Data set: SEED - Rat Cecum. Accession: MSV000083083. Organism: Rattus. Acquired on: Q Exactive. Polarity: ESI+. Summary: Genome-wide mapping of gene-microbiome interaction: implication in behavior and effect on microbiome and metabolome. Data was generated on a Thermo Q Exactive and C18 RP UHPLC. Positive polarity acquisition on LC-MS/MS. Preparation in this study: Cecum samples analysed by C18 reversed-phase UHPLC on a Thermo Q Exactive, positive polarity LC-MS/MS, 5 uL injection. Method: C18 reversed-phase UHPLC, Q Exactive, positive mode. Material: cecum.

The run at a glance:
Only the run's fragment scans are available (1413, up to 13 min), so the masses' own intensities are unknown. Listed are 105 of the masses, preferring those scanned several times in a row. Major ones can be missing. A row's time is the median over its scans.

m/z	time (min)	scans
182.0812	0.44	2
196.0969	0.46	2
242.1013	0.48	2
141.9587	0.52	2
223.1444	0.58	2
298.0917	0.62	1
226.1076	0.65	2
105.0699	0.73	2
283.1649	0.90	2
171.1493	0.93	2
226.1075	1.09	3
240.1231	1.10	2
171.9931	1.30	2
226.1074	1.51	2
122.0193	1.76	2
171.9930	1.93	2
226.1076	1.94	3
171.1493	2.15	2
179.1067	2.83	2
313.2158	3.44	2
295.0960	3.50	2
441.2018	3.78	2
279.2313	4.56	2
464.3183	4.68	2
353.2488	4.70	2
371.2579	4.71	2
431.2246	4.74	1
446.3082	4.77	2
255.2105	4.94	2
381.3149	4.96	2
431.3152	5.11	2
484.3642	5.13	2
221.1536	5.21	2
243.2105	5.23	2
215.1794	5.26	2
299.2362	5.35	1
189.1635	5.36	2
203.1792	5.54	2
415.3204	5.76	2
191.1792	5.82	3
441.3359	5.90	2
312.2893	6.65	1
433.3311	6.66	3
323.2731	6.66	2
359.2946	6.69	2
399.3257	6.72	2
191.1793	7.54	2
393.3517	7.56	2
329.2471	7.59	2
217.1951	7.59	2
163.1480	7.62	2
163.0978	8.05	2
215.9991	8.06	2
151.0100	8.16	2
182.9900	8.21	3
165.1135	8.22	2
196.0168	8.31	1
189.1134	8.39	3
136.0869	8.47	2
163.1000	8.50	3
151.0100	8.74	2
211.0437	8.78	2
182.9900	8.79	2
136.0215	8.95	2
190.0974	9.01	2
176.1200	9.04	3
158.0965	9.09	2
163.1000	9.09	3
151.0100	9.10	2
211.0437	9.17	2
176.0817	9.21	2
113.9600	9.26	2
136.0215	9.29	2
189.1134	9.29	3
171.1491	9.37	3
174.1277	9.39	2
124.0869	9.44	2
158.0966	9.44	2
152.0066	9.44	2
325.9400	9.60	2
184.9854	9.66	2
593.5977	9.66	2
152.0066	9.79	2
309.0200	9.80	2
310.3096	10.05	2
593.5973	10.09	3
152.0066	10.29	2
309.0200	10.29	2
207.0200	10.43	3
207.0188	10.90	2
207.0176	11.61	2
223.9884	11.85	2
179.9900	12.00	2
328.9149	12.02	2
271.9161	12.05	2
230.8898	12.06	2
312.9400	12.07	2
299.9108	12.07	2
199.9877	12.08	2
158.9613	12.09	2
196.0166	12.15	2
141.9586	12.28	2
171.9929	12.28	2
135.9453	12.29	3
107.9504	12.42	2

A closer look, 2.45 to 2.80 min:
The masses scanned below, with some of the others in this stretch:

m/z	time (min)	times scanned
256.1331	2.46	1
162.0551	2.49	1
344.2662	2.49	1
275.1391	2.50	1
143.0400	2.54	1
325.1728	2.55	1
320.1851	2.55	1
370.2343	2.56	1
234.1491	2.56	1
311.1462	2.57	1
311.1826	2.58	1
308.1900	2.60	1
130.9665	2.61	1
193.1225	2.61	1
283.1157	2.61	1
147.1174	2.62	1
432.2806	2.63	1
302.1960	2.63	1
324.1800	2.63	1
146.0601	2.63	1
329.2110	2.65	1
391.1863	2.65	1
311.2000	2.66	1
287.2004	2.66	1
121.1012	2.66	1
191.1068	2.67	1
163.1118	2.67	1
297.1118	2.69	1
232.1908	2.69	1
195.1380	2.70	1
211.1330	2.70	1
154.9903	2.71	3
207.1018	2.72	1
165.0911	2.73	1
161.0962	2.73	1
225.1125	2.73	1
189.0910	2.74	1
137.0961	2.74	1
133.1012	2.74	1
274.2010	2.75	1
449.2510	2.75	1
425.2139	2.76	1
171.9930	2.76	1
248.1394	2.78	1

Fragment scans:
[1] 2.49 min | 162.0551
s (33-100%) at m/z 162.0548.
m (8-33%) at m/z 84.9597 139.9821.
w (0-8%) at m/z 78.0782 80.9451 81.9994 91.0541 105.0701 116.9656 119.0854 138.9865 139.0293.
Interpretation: Tentative composition C9H8NO2+. A better scan would help confirm this.

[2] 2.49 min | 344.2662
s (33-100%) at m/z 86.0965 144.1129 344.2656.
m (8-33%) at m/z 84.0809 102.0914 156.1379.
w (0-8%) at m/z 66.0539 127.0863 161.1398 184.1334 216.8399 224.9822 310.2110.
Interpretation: Fragments with one fitting formula: 161.1398 C6H17N4O+, 144.1129 C6H14N3O+, 102.0914 C5H12NO+, 86.0965 C5H12N+, 84.0809 C5H10N+. Possible markers: 86.0965 (leucine or isoleucine immonium), 84.0809 (lysine or pipecolate immonium). Candidate ion formulas, none certain: C16H34N5O3+ 0.08. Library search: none.

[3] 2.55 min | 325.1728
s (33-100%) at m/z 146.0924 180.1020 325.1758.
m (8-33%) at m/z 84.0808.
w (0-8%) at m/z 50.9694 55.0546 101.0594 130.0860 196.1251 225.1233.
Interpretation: Fragments with one fitting formula: 146.0924 C5H12N3O2+, 130.0860 C6H12NO2+, 101.0594 C5H9O2+, 84.0808 C5H10N+, 55.0546 C4H7+. Formula: undetermined. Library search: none.

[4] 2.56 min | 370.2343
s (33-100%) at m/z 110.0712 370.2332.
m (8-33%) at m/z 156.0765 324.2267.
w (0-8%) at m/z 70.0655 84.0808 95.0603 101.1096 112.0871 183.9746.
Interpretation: Assigned ions: 156.0765 C6H10N3O2+, 110.0712 C5H8N3+. Tentative composition C18H32N3O5+.

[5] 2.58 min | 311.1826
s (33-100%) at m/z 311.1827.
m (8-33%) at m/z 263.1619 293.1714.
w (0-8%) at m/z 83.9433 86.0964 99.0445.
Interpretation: Losses from the precursor: H2O to 293.1714. Assigned product ions: 293.1714 C15H26NaO4+, 263.1619 C14H24NaO3+, 99.0445 C5H7O2+. Tentative composition C15H28NaO5+.

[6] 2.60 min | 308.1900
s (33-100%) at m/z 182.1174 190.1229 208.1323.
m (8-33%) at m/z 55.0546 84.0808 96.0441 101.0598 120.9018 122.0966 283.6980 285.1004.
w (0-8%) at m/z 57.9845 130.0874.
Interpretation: Fragments with one fitting formula: 122.0966 C8H12N+, 101.0598 C5H9O2+, 96.0441 C5H6NO+, 84.0808 C5H10N+, 55.0546 C4H7+. Formula: undetermined. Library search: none.

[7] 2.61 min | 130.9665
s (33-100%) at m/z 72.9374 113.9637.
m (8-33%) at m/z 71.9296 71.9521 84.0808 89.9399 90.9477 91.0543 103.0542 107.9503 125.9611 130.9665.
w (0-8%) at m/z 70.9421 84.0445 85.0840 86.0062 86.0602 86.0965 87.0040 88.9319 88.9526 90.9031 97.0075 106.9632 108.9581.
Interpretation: Reads as inorganic or metal-containing ion.

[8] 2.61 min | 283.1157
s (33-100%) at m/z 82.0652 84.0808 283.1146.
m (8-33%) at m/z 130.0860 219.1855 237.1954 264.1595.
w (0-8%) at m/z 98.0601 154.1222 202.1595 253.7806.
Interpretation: Fragments with one fitting formula: 130.0860 C6H12NO2+, 98.0601 C5H8NO+, 84.0808 C5H10N+, 82.0652 C5H8N+. Possible markers: 84.0808 (lysine or pipecolate immonium). Formula: undetermined. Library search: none.

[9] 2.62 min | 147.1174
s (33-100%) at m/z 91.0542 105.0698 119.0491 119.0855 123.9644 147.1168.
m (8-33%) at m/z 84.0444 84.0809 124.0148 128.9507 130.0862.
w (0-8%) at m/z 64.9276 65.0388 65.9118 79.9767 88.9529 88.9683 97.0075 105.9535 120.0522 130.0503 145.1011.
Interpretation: Losses from the precursor: C2H4 to 119.0855, C3H6 to 105.0698, C4H8 to 91.0542. Fragments with one fitting formula: 145.1011 C11H13+, 119.0855 C9H11+, 105.0698 C8H9+, 91.0542 C7H7+. Possible markers: 91.0542 (benzyl or tropylium). Formula: undetermined. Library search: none.

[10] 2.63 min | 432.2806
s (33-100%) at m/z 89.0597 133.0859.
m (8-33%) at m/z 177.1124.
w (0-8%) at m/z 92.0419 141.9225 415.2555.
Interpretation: Fragments: 177.1124 C8H17O4+, 133.0859 C6H13O3+, 89.0597 C4H9O2+. [M+NH4]+ of C18H38O10, probably Nonaethylene glycol, OCCOCCOCCOCCOCCOCCOCCOCCOCCO.
Ranked candidates for C18H38O10 [M+NH4]+:
Nonaethylene glycol, OCCOCCOCCOCCOCCOCCOCCOCCOCCO, p=87%
something else, p=13%

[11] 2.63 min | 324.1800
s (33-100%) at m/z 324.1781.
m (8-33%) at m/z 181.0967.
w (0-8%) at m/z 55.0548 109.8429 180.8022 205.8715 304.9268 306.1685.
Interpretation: Losses from the precursor: H2O to 306.1685. Fragments with one fitting formula: 55.0548 C4H7+. Formula: undetermined. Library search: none.

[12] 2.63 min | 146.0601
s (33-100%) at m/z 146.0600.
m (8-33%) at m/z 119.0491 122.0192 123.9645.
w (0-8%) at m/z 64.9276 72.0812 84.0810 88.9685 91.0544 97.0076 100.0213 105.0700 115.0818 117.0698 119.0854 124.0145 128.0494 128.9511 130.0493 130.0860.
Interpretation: Losses from the precursor: H2O to 128.0494, HCN to 119.0491. Fragments: 128.0494 C9H6N+, 119.0491 C8H7O+, 91.0544 C7H7+. The ion is C9H8NO+.

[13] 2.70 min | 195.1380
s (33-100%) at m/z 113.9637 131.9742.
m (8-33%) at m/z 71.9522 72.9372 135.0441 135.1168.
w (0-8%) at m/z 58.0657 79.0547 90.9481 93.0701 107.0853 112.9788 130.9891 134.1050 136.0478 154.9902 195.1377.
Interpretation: Losses from the precursor: C2H4O2 to 135.1168. Likely formula C12H18O2 ([M+H]+, ion C12H19O2+). Much of the strong signal is not assigned to this ion.

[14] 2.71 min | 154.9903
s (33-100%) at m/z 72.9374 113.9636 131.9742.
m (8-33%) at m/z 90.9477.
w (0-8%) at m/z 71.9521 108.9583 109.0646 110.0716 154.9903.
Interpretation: Reads as inorganic or metal-containing ion.

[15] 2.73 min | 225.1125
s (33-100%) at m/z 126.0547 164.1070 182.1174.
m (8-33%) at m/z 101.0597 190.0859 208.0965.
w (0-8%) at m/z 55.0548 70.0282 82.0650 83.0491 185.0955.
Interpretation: Tentative composition C12H17O4+. A better scan would help confirm this. Much of the strong signal is not assigned to this ion.

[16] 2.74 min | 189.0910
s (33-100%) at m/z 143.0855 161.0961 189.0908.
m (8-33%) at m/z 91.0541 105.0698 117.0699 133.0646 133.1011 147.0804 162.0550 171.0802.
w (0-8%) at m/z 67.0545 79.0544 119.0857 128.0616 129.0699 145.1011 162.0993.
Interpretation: Fragment formulas: 161.0961 C11H13O+, 143.0855 C11H11+, 91.0541 C7H7+. The ion is C12H13O2+.

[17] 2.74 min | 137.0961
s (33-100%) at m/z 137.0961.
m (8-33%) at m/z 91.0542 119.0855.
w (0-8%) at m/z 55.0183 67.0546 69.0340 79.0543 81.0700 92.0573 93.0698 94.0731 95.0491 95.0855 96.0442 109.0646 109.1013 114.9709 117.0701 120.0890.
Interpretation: Fragments: 119.0855 C9H11+, 109.1013 C8H13+, 95.0855 C7H11+, 93.0698 C7H9+, 91.0542 C7H7+, 67.0546 C5H7+. The ion is C9H13O+.

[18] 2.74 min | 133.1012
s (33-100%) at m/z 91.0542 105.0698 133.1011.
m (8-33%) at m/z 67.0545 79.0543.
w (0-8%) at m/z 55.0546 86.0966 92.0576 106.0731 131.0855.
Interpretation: Fragments: 105.0698 C8H9+, 91.0542 C7H7+, 79.0543 C6H7+, 67.0545 C5H7+. The ion is C10H13+.

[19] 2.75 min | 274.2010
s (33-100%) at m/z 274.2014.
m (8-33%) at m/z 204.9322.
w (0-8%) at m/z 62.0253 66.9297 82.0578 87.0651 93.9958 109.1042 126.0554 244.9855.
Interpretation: Tentative composition C14H28NO4+. A better scan would help confirm this.

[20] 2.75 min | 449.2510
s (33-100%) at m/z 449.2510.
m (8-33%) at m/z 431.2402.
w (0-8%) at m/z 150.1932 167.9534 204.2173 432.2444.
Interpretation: Losses from the precursor: H2O to 431.2402. Tentative composition C23H38NaO7+.

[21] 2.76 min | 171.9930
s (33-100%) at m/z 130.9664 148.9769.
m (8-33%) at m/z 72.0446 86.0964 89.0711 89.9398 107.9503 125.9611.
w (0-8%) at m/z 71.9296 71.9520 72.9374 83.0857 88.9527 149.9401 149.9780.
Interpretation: Reads as inorganic or metal-containing ion.

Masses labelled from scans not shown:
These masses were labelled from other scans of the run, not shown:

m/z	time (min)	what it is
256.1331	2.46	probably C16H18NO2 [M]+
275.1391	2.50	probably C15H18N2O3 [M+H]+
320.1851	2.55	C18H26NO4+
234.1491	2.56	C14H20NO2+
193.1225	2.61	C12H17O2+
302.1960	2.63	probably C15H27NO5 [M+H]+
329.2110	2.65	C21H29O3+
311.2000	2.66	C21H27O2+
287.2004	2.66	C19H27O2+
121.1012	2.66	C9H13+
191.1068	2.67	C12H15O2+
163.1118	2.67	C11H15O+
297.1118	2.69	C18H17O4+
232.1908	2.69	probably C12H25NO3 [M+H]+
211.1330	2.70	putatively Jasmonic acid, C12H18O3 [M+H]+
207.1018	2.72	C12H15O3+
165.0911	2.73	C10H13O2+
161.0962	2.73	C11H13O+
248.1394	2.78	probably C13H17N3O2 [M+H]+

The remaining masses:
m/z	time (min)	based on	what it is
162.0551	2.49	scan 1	tentatively C9H8NO2+
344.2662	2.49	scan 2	not assigned
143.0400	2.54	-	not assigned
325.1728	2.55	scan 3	not assigned
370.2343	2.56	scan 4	tentatively C18H32N3O5+
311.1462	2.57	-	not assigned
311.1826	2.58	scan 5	tentatively C15H28NaO5+
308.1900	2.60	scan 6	not assigned
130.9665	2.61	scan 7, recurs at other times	probably an inorganic or metal-containing ion (perhaps background, or a peak's tail)
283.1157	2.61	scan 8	not assigned
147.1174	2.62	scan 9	not assigned
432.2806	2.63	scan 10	likely Nonaethylene glycol, C18H38O10 [M+NH4]+, usually a lab contaminant
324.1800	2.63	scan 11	not assigned
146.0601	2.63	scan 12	probably C9H8NO+
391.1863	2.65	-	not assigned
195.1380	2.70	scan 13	probably C12H18O2 [M+H]+ (the spectrum may be mixed)
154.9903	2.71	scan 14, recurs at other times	probably an inorganic or metal-containing ion (perhaps background, or a peak's tail)
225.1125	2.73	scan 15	tentatively C12H17O4+ (the spectrum may be mixed)
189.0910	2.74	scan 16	C12H13O2+
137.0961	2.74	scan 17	C9H13O+
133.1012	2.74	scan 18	C10H13+
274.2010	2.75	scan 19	tentatively C14H28NO4+
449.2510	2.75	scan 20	tentatively C23H38NaO7+
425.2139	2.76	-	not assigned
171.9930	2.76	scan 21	probably an inorganic or metal-containing ion